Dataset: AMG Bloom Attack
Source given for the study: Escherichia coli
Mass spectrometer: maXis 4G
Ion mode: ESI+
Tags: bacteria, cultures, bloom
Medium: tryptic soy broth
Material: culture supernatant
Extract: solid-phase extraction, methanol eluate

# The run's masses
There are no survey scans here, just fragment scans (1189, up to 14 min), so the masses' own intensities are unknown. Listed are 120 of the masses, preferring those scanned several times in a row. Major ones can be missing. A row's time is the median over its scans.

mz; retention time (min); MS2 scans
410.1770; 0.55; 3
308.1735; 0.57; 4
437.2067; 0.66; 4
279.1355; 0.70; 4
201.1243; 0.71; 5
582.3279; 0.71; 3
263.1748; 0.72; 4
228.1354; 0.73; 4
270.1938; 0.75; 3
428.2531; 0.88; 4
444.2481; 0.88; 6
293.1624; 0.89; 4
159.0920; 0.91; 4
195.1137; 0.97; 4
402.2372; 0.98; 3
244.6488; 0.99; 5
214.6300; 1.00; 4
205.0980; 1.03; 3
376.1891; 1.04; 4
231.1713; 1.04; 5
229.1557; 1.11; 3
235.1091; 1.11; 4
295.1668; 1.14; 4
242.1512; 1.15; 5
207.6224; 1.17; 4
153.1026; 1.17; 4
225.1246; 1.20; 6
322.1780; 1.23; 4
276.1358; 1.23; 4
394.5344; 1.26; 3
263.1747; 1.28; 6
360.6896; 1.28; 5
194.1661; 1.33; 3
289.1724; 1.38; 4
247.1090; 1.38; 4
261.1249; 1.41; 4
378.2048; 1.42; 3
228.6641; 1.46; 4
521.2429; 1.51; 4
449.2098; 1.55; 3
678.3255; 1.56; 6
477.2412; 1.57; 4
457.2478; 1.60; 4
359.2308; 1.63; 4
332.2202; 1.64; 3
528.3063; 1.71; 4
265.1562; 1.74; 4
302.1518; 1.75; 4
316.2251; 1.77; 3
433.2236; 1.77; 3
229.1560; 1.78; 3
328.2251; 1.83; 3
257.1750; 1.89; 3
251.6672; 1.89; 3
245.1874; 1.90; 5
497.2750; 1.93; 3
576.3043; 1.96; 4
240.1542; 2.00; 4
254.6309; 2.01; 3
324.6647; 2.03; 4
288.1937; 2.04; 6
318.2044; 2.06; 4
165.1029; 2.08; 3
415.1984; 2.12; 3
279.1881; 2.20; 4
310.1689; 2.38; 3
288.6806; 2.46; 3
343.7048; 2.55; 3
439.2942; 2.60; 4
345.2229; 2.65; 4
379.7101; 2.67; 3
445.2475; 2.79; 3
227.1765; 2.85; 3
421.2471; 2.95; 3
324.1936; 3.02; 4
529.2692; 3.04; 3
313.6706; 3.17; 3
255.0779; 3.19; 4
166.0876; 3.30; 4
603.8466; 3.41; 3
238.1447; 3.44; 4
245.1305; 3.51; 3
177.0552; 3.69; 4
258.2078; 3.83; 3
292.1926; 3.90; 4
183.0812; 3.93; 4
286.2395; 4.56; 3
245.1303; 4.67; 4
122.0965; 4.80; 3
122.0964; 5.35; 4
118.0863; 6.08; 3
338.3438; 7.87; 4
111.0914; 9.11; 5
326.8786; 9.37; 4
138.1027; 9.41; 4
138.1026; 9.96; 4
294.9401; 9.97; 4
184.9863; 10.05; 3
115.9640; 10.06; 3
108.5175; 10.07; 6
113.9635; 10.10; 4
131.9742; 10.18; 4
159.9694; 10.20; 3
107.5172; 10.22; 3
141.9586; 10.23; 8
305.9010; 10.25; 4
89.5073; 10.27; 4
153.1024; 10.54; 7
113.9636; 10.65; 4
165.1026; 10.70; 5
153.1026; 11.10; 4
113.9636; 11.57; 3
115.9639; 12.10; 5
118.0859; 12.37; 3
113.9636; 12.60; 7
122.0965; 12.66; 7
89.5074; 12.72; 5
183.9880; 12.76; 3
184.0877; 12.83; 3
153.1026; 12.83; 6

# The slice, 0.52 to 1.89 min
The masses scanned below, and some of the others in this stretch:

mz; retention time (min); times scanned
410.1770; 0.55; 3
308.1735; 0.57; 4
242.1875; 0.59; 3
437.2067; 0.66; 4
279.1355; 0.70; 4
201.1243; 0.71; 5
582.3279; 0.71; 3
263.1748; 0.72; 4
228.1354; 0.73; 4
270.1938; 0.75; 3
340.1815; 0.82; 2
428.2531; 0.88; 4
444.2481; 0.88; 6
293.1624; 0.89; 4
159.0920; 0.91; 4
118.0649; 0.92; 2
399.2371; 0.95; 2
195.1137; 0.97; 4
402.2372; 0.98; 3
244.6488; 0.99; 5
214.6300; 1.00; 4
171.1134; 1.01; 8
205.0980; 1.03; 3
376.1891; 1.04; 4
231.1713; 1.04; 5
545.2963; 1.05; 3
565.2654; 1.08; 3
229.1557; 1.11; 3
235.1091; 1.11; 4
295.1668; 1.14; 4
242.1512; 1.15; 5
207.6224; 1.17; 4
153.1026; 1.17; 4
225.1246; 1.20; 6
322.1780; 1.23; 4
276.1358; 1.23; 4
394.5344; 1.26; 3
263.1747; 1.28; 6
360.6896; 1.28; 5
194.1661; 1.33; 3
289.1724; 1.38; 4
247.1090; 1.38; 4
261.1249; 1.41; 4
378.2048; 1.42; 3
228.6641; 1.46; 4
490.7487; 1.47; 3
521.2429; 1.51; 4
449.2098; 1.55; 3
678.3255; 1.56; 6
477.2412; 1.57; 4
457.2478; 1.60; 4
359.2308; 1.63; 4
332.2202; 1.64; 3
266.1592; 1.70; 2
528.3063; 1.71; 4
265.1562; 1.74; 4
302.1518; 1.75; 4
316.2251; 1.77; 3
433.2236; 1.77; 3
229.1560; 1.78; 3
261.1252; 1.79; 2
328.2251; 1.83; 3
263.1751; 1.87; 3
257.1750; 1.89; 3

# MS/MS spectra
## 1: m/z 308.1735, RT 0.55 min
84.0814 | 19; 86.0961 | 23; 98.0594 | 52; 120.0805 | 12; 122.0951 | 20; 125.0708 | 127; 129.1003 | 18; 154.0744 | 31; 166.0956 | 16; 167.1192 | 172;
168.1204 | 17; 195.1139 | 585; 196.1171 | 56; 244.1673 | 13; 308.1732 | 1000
Likely formula C14H21N5O3 ([M+H]+, ion C14H22N5O3+). Estimated probability 0.82.
Assigned peaks: 98.0594 C5H8NO+ | 125.0708 C6H9N2O+ (loss of C8H13N3O2) | 167.1192 C9H15N2O+ (loss of C5H7N3O2) | 195.1139 C10H15N2O2+ (loss of C4H7N3O) | 308.1732 C14H22N5O3+ precursor

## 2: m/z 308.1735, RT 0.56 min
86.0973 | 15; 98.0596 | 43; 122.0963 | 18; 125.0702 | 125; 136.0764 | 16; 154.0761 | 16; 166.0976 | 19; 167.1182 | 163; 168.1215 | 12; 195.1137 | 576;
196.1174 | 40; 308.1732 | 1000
Likely formula C14H21N5O3 ([M+H]+, ion C14H22N5O3+). Estimated probability 0.82.
Assigned peaks: 98.0596 C5H8NO+ | 125.0702 C6H9N2O+ (loss of C8H13N3O2) | 167.1182 C9H15N2O+ (loss of C5H7N3O2) | 195.1137 C10H15N2O2+ (loss of C4H7N3O) | 308.1732 C14H22N5O3+ precursor

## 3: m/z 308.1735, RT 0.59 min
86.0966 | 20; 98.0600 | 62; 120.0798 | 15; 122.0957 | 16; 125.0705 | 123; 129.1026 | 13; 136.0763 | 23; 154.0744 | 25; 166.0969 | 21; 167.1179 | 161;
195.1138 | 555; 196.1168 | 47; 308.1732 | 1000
Likely formula C14H21N5O3 ([M+H]+, ion C14H22N5O3+). Estimated probability 0.82.
Assigned peaks: 98.0600 C5H8NO+ | 125.0705 C6H9N2O+ (loss of C8H13N3O2) | 136.0763 C8H10NO+ (loss of C6H12N4O2) | 167.1179 C9H15N2O+ (loss of C5H7N3O2) | 195.1138 C10H15N2O2+ (loss of C4H7N3O) | 308.1732 C14H22N5O3+ precursor

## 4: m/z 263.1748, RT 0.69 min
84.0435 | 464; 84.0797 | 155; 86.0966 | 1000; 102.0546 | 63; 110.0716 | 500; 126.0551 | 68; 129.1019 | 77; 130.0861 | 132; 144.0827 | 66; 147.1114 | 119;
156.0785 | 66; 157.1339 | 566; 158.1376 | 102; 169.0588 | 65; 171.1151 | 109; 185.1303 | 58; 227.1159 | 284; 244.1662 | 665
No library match. Formula: undetermined. Fragments with one fitting formula: 147.1114 C6H15N2O2+, 102.0546 C4H8NO2+, 86.0966 C5H12N+, 84.0797 C5H10N+. Often a marker: 86.0966 (leucine or isoleucine immonium), 84.0797 (lysine or pipecolate immonium); isomers are possible.

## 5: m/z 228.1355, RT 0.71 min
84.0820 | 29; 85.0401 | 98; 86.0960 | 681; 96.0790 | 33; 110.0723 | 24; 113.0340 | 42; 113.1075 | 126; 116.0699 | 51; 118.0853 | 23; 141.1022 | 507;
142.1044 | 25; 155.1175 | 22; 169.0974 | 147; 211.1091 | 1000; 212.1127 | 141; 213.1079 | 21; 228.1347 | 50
Likely formula C10H17N3O3 ([M+H]+, ion C10H18N3O3+). Estimated probability 0.87. Likely class: Carboxylic acids and derivatives.
Candidates for C10H17N3O3 [M+H]+, with the chance of each: Cordycedipeptide A, CCC(C)C1NC(=O)C(CC(N)=O)NC1=O 0.39 | CC(C)CC1NC(=O)C(CC(N)=O)NC1=O 0.20 | none of these 0.41
Assigned peaks: 85.0401 C3H5N2O+ (loss of C7H13NO2) | 86.0960 C5H12N+ (loss of C5H6N2O3) | 113.0340 C4H5N2O2+ (loss of C6H13NO) | 113.1075 C6H13N2+ (loss of C4H5NO3) | 116.0699 C5H10NO2+ (loss of C5H8N2O) | 141.1022 C7H13N2O+ (loss of C3H5NO2) | 169.0974 C8H13N2O2+ (loss of C2H5NO) | 211.1091 C10H15N2O3+ (loss of NH3) | 228.1347 C10H18N3O3+ precursor

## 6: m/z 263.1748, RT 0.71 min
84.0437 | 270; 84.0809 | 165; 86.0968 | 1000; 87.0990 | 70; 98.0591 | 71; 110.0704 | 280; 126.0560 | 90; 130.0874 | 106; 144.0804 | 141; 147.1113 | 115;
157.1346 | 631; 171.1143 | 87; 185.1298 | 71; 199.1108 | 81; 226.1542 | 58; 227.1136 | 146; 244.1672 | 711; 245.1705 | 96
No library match. Formula: undetermined. Fragments with one fitting formula: 147.1113 C6H15N2O2+, 86.0968 C5H12N+, 84.0809 C5H10N+. Often a marker: 86.0968 (leucine or isoleucine immonium), 84.0809 (lysine or pipecolate immonium); isomers are possible.

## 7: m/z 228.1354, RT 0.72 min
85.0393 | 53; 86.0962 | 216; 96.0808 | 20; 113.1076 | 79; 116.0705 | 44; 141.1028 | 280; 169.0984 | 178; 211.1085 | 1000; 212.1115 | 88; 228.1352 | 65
Likely formula C10H17N3O3 ([M+H]+, ion C10H18N3O3+). Estimated probability 0.89. Likely class: Carboxylic acids and derivatives.
Candidates for C10H17N3O3 [M+H]+, with the chance of each: Cordycedipeptide A, CCC(C)C1NC(=O)C(CC(N)=O)NC1=O 0.39 | CC(C)CC1NC(=O)C(CC(N)=O)NC1=O 0.20 | none of these 0.41
Assigned peaks: 85.0393 C3H5N2O+ (loss of C7H13NO2) | 86.0962 C5H12N+ (loss of C5H6N2O3) | 113.1076 C6H13N2+ (loss of C4H5NO3) | 116.0705 C5H10NO2+ (loss of C5H8N2O) | 141.1028 C7H13N2O+ (loss of C3H5NO2) | 169.0984 C8H13N2O2+ (loss of C2H5NO) | 211.1085 C10H15N2O3+ (loss of NH3) | 228.1352 C10H18N3O3+ precursor

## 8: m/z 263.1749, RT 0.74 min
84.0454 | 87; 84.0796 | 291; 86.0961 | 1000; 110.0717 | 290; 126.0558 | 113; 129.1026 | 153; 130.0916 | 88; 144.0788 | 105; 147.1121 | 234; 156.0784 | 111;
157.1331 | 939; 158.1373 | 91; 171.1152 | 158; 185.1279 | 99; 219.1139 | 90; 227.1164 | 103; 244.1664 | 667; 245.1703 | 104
Best ion formula, uncertain: C15H23N2O2+. A better scan would help confirm this. Estimated probability 0.68.
Assigned peaks: 84.0454 C4H6NO+ (loss of C11H17NO) | 84.0796 C5H10N+ (loss of C10H13NO2) | 86.0961 C5H12N+ (loss of C10H11NO2) | 126.0558 C6H8NO2+ (loss of C9H15N) | 129.1026 C6H13N2O+ (loss of C9H10O) | 147.1121 C6H15N2O2+ (loss of C9H8) | 157.1331 C8H17N2O+ (loss of C7H6O) | 171.1152 C13H15+ (loss of C2H8N2O2) | 185.1279 C9H17N2O2+ (loss of C6H6) | 219.1139 C12H15N2O2+ (loss of C3H8)

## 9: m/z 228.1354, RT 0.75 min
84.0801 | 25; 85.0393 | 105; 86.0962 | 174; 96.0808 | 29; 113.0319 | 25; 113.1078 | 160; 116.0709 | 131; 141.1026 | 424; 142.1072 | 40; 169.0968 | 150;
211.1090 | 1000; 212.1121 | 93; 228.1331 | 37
Likely formula C10H17N3O3 ([M+H]+, ion C10H18N3O3+). Estimated probability 0.89. Likely class: Carboxylic acids and derivatives.
Candidates for C10H17N3O3 [M+H]+, with the chance of each: Cordycedipeptide A, CCC(C)C1NC(=O)C(CC(N)=O)NC1=O 0.39 | CC(C)CC1NC(=O)C(CC(N)=O)NC1=O 0.20 | none of these 0.41
Assigned peaks: 85.0393 C3H5N2O+ (loss of C7H13NO2) | 86.0962 C5H12N+ (loss of C5H6N2O3) | 113.1078 C6H13N2+ (loss of C4H5NO3) | 116.0709 C5H10NO2+ (loss of C5H8N2O) | 141.1026 C7H13N2O+ (loss of C3H5NO2) | 169.0968 C8H13N2O2+ (loss of C2H5NO) | 211.1090 C10H15N2O3+ (loss of NH3) | 228.1331 C10H18N3O3+ precursor

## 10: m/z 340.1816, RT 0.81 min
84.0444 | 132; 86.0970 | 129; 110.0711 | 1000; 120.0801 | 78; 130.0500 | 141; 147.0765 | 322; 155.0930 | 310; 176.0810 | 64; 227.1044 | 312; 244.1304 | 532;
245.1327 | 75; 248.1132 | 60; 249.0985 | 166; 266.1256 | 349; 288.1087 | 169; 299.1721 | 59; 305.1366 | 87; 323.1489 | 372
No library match. Formula: undetermined. Fragments with one fitting formula: 86.0970 C5H12N+.

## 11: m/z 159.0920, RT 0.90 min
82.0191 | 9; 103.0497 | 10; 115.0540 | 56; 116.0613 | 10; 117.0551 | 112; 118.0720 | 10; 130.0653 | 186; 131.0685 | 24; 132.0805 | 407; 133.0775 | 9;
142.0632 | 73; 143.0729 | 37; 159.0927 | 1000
Likely formula C10H10N2 ([M+H]+, ion C10H11N2+). Estimated probability 0.79.
Candidates for C10H10N2 [M+H]+, with the chance of each: 1,2,3,4-tetrahydropyrrolo[2,3-b]indole, c1ccc2c3c([nH]c2c1)NCC3 0.15 | none of these 0.85
Assigned peaks: 115.0540 C9H7+ (loss of CH4N2) | 130.0653 C9H8N+ (loss of CH3N) | 132.0805 C9H10N+ (loss of HCN) | 159.0927 C10H11N2+ precursor

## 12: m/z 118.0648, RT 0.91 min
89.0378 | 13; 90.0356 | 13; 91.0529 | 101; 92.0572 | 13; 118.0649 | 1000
Composition C8H8N+; not identified further. A better scan would help confirm this. Estimated probability 0.98.
Assigned peaks: 89.0378 C7H5+ (loss of CH3N) | 91.0529 C7H7+ (loss of HCN) | 118.0649 C8H8N+ precursor

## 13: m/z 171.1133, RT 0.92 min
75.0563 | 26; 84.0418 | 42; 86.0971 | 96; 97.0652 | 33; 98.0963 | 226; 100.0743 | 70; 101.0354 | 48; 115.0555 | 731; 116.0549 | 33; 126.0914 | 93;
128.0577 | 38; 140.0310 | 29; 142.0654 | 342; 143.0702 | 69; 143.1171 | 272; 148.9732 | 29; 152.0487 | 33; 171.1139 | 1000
Likely formula C8H14N2O2 ([M+H]+, ion C8H15N2O2+).

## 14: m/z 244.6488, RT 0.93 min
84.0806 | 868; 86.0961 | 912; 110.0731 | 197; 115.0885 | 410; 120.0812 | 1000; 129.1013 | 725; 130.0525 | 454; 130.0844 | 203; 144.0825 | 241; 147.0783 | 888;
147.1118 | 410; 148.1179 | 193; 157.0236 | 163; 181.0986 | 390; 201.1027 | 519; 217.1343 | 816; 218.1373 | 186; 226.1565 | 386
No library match. Formula: undetermined.

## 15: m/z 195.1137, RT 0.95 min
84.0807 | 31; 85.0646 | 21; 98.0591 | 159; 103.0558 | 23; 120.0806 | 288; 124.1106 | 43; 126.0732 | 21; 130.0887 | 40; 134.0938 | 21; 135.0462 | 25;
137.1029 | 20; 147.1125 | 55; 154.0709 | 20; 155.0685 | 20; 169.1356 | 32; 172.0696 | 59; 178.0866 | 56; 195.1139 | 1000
Best ion formula, uncertain: C10H15N2O2+. Estimated probability 0.67.
Assigned peaks: 84.0807 C5H10N+ (loss of C5H5NO2) | 85.0646 C5H9O+ (loss of C5H6N2O) | 98.0591 C5H8NO+ (loss of C5H7NO) | 103.0558 C8H7+ (loss of C2H8N2O2) | 120.0806 C8H10N+ (loss of C2H5NO2) | 124.1106 C8H14N+ (loss of C2HNO2) | 178.0866 C10H12NO2+ (loss of NH3) | 195.1139 C10H15N2O2+ precursor

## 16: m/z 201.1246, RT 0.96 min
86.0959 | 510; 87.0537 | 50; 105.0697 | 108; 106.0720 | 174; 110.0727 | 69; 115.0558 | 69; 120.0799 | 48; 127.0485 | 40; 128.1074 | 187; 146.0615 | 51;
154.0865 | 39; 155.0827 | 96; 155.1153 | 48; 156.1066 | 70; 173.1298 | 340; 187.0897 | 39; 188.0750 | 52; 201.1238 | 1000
Best ion formula, uncertain: C9H17N2O3+. Estimated probability 0.58. Likely class: Carboxylic acids and derivatives.
Candidates for C9H16N2O3 [M+H]+, with the chance of each: CC(C)CC1N=C(O)C(CO)N=C1O 0.06 | Cyclo-(Ile-Ser), CCC(C)C1NC(=O)C(CO)NC1=O 0.05 | none of these 0.89
Assigned peaks: 86.0959 C5H12N+ (loss of C4H5NO3) | 87.0537 C3H7N2O+ (loss of C6H10O2) | 105.0697 C8H9+ | 120.0799 C8H10N+ | 128.1074 C7H14NO+ (loss of C2H3NO2) | 154.0865 C8H12NO2+ (loss of CH5NO) | 155.0827 C7H11N2O2+ (loss of C2H6O) | 173.1298 C8H17N2O2+ (loss of CO) | 201.1238 C9H17N2O3+ precursor

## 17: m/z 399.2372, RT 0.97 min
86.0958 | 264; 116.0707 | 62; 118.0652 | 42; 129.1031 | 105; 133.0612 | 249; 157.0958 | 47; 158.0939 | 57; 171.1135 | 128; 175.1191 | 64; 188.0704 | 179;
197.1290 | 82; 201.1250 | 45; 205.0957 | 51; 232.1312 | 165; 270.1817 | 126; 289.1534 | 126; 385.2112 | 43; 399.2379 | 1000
Best ion formula, uncertain: C17H31N6O5+. Estimated probability 0.62.
Assigned peaks: 86.0958 C5H12N+ | 116.0707 C5H10NO2+ | 118.0652 C8H8N+ | 129.1031 C6H13N2O+ | 133.0612 C4H9N2O3+ | 171.1135 C8H15N2O2+ | 175.1191 C6H15N4O2+ | 188.0704 C11H10NO2+ | 197.1290 C10H17N2O2+ | 201.1250 C9H17N2O3+ (loss of C8H14N4O2) | 270.1817 C13H24N3O3+ (loss of C4H7N3O2) | 399.2379 C17H31N6O5+ precursor

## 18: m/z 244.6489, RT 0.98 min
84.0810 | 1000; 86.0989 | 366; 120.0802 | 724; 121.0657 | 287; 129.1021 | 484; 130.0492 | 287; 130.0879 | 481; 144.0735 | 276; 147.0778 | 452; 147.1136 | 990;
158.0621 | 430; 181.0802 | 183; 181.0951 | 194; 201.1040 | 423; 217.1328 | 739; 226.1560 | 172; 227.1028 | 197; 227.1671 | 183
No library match. Formula: undetermined.

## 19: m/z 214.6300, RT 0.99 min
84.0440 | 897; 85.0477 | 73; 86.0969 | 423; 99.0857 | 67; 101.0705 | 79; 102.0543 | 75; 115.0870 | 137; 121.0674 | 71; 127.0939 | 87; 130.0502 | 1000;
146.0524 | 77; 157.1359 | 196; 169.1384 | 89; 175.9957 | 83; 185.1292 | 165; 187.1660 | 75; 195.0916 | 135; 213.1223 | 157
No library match. Formula: undetermined.

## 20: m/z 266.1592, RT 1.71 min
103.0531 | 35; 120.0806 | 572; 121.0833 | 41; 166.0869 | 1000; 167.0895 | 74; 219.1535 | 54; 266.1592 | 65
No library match. Tentative formulas, best first: C11H24NO6+ 0.45.

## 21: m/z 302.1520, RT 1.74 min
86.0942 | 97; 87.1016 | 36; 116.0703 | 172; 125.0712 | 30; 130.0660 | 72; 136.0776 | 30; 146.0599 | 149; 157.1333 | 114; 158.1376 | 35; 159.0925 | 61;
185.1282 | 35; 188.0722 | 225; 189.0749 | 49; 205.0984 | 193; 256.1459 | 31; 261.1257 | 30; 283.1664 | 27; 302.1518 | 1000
[M+H]+ of C16H19N3O3; a weak lead is prolyltryptophan, O=C(O)C(Cc1c[nH]c2ccccc12)NC(=O)C1CCCN1 or something close to it. Estimated probability 0.67. Likely class: Carboxylic acids and derivatives.
Assigned peaks: 116.0703 C5H10NO2+ (loss of C11H10N2O) | 125.0712 C6H9N2O+ (loss of C10H11NO2) | 130.0660 C9H8N+ (loss of C7H12N2O3) | 146.0599 C9H8NO+ (loss of C7H12N2O2) | 159.0925 C10H11N2+ (loss of C6H9NO3) | 188.0722 C11H10NO2+ (loss of C5H10N2O) | 205.0984 C11H13N2O2+ (loss of C5H7NO) | 256.1459 C15H18N3O+ (loss of CH2O2) | 261.1257 C14H17N2O3+ (loss of C2H3N) | 302.1518 C16H20N3O3+ precursor

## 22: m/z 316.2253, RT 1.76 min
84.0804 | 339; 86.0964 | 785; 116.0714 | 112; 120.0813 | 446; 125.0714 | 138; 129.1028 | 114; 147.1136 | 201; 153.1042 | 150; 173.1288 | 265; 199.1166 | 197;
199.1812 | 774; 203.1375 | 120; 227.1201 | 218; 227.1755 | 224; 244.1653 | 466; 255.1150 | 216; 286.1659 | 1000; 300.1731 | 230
Likely formula C15H29N3O4 ([M+H]+, ion C15H30N3O4+). Estimated probability 0.97.
Assigned peaks: 84.0804 C5H10N+ | 86.0964 C5H12N+ | 116.0714 C5H10NO2+ | 120.0813 C8H10N+ | 125.0714 C6H9N2O+ (loss of C9H21NO3) | 129.1028 C6H13N2O+ (loss of C9H17NO3) | 147.1136 C6H15N2O2+ (loss of C9H15NO2) | 173.1288 C8H17N2O2+ (loss of C7H13NO2) | 199.1812 C11H23N2O+ (loss of C4H7NO3) | 203.1375 C9H19N2O3+ (loss of C6H11NO) | 227.1755 C12H23N2O2+ (loss of C3H7NO2) | 244.1653 C11H22N3O3+ (loss of C4H8O)

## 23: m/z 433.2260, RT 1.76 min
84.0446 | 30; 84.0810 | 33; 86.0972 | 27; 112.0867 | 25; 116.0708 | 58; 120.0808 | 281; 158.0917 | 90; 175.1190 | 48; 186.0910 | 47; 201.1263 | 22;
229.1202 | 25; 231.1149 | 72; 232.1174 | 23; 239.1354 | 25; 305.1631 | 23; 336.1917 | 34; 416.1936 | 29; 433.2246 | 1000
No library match. Formula: undetermined. Fragments with one fitting formula: 116.0708 C5H10NO2+, 86.0972 C5H12N+, 84.0810 C5H10N+, 84.0446 C4H6NO+.

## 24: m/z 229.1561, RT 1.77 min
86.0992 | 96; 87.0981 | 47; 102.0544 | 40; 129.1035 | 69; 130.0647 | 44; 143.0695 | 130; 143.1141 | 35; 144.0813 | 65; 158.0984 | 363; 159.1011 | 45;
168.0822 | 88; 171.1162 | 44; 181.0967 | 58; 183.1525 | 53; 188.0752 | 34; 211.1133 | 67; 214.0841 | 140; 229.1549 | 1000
Best ion formula, uncertain: C11H21N2O3+. A better scan would help confirm this.

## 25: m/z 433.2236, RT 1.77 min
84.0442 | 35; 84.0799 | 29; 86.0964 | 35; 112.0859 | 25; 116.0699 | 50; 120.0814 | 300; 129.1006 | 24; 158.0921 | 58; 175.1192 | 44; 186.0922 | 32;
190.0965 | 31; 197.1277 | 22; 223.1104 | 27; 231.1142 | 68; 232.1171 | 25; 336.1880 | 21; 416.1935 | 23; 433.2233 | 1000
Best ion formula, uncertain: C20H29N6O5+. A better scan would help confirm this. Estimated probability 0.69.
Candidates for C20H28N6O5 [M+H]+, with the chance of each: PyroGlu-Phe-Arg, NC(N)=NCCCC(NC(=O)C(Cc1ccccc1)NC(=O)C1CCC(=O)N1)C(=O)O 0.24 | none of these 0.76
Assigned peaks: 84.0442 C4H6NO+ | 84.0799 C5H10N+ | 86.0964 C5H12N+ | 112.0859 C5H10N3+ | 116.0699 C5H10NO2+ | 120.0814 C8H10N+ | 158.0921 C6H12N3O2+ | 175.1192 C6H15N4O2+ | 186.0922 C12H12NO+ | 190.0965 C10H12N3O+ | 197.1277 C10H17N2O2+ | 231.1142 C13H15N2O2+ | 416.1935 C20H26N5O5+ (loss of NH3) | 433.2233 C20H29N6O5+ precursor

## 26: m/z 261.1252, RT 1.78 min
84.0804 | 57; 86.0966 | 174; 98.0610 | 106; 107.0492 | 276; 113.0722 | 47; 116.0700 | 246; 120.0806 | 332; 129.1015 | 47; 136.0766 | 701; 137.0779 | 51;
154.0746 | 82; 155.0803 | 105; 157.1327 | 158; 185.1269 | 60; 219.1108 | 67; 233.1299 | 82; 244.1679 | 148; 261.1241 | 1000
[M+H]+ of C14H16N2O3; probably cyclo(tyrosyl-prolyl), O=C1NC(Cc2ccc(O)cc2)C(=O)N2CCCC12 or a near isomer. Estimated probability 0.86. Likely class: Carboxylic acids and derivatives.
Assigned peaks: 84.0804 C5H10N+ (loss of C9H7NO3) | 86.0966 C5H12N+ (loss of C9H5NO3) | 98.0610 C5H8NO+ (loss of C9H9NO2) | 107.0492 C7H7O+ (loss of C7H10N2O2) | 113.0722 C5H9N2O+ (loss of C9H8O2) | 116.0700 C5H10NO2+ (loss of C9H7NO) | 120.0806 C8H10N+ (loss of C6H7NO3) | 129.1015 C6H13N2O+ (loss of C8H4O2) | 136.0766 C8H10NO+ (loss of C6H7NO2) | 155.0803 C7H11N2O2+ (loss of C7H6O) | 219.1108 C12H15N2O2+ (loss of C2H2O) | 233.1299 C13H17N2O2+ (loss of CO) | 261.1241 C14H17N2O3+ precursor

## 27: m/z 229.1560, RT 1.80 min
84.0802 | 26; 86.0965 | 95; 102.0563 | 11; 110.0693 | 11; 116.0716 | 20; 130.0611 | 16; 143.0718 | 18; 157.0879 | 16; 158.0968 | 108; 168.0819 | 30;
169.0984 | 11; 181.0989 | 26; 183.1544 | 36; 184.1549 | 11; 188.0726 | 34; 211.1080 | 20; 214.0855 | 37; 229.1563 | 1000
Likely formula C11H20N2O3 ([M+H]+, ion C11H21N2O3+). Estimated probability 0.74. Likely class: Carboxylic acids and derivatives. A better scan would help confirm this.
Assigned peaks: 84.0802 C5H10N+ (loss of C6H11NO3) | 86.0965 C5H12N+ (loss of C6H9NO3) | 102.0563 C4H8NO2+ (loss of C7H13NO) | 116.0716 C5H10NO2+ (loss of C6H11NO) | 143.0718 C7H11O3+ (loss of C4H10N2) | 158.0968 C11H12N+ | 169.0984 C8H13N2O2+ (loss of C3H8O) | 181.0989 C9H13N2O2+ | 229.1563 C11H21N2O3+ precursor

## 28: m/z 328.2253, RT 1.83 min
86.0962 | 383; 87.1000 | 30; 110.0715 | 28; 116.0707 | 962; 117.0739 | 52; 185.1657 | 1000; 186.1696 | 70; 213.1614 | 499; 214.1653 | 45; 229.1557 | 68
Likely formula C16H29N3O4 ([M+H]+, ion C16H30N3O4+). Estimated probability 1.00. Likely class: Carboxylic acids and derivatives.
Candidates for C16H29N3O4 [M+H]+, with the chance of each: Val-Leu-Pro, CC(C)CC(NC(=O)C(N)C(C)C)C(=O)N1CCCC1C(=O)O 0.29 | Val-Ile-Pro, CCC(C)C(NC(=O)C(N)C(C)C)C(=O)N1CCCC1C(=O)O 0.14 | Ile-Val-Pro, CCC(C)C(N)C(=O)NC(C(=O)N1CCCC1C(=O)O)C(C)C 0.06 | Leu-Val-Pro, CC(C)CC(N)C(=O)NC(C(=O)N1CCCC1C(=O)O)C(C)C 0.05 | none of these 0.46
Assigned peaks: 86.0962 C5H12N+ | 116.0707 C5H10NO2+ | 185.1657 C10H21N2O+ (loss of C6H9NO3) | 213.1614 C11H21N2O2+ (loss of C5H9NO2) | 229.1557 C11H21N2O3+ (loss of C5H9NO)

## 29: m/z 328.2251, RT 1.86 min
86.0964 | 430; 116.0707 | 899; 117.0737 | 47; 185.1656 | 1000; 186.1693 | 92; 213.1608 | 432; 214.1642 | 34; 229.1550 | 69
Likely formula C16H29N3O4 ([M+H]+, ion C16H30N3O4+). Estimated probability 0.98. Likely class: Carboxylic acids and derivatives.
Candidates for C16H29N3O4 [M+H]+, with the chance of each: Ile-Val-Pro, CCC(C)C(N)C(=O)NC(C(=O)N1CCCC1C(=O)O)C(C)C 0.10 | Val-Ile-Pro, CCC(C)C(NC(=O)C(N)C(C)C)C(=O)N1CCCC1C(=O)O 0.08 | Leu-Val-Pro, CC(C)CC(N)C(=O)NC(C(=O)N1CCCC1C(=O)O)C(C)C 0.06 | Val-Leu-Pro, CC(C)CC(NC(=O)C(N)C(C)C)C(=O)N1CCCC1C(=O)O 0.04 | none of these 0.72
Assigned peaks: 86.0964 C5H12N+ | 116.0707 C5H10NO2+ | 185.1656 C10H21N2O+ (loss of C6H9NO3) | 213.1608 C11H21N2O2+ (loss of C5H9NO2) | 229.1550 C11H21N2O3+ (loss of C5H9NO)

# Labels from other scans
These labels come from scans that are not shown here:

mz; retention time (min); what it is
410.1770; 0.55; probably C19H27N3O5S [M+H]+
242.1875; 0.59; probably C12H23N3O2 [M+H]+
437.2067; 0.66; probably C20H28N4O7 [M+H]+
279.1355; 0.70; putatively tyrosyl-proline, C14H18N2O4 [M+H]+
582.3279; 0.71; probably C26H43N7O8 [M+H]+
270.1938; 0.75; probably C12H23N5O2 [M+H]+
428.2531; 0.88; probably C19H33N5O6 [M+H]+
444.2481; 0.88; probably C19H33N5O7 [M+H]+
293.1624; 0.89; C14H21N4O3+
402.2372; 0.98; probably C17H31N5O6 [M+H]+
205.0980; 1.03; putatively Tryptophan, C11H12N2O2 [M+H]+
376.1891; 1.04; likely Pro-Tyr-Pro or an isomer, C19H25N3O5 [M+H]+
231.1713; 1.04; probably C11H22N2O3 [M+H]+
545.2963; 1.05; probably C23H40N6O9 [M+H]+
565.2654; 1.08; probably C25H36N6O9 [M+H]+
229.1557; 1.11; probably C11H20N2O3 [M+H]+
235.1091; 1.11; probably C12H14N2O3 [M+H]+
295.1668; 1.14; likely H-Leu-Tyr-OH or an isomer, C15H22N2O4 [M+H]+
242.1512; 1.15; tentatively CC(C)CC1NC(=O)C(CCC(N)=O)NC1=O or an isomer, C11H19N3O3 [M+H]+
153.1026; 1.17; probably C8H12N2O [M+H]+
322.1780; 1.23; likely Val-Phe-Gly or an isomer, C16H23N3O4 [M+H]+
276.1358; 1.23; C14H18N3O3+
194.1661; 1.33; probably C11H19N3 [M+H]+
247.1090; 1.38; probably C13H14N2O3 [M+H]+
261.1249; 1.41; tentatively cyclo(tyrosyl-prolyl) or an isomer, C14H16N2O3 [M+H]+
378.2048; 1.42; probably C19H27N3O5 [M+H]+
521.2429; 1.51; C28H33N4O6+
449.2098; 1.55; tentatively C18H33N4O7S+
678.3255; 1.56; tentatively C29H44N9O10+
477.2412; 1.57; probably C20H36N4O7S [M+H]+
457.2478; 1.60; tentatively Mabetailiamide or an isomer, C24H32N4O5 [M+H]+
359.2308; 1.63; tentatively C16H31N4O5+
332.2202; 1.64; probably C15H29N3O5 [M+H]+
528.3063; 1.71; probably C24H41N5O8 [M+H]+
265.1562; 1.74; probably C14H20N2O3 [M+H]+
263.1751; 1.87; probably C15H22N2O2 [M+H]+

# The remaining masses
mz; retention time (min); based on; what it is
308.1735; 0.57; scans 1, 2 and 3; probably C14H21N5O3 [M+H]+
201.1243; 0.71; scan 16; tentatively C9H17N2O3+
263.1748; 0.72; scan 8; tentatively C15H23N2O2+
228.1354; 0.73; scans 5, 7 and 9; probably C10H17N3O3 [M+H]+
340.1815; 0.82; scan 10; no label
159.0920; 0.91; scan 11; probably C10H10N2 [M+H]+
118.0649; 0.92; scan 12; probably C8H8N+
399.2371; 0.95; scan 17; tentatively C17H31N6O5+
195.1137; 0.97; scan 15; tentatively C10H15N2O2+
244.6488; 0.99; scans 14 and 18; no label
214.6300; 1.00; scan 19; no label
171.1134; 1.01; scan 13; probably C8H14N2O2 [M+H]+
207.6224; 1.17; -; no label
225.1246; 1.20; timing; probably [M+H-NH3]+ of the molecule that gives 242.1512 (tentatively CC(C)CC1NC(=O)C(CCC(N)=O)NC1=O or an isomer)
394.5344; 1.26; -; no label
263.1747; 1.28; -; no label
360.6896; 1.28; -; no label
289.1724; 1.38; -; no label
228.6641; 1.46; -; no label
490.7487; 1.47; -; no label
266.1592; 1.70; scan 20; no label
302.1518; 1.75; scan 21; tentatively prolyltryptophan or an isomer, C16H19N3O3 [M+H]+
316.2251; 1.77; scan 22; probably C15H29N3O4 [M+H]+
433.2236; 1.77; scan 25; tentatively C20H29N6O5+
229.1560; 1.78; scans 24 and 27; probably C11H20N2O3 [M+H]+
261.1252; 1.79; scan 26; likely cyclo(tyrosyl-prolyl) or an isomer, C14H16N2O3 [M+H]+
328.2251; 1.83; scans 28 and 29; probably C16H29N3O4 [M+H]+
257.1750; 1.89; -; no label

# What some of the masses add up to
- At 1.15 min, 2 masses probably come from one molecule, tentatively CC(C)CC1NC(=O)C(CCC(N)=O)NC1=O or an isomer (C11H19N3O3): 242.1512 [M+H]+ and 225.1246 [M+H-NH3]+.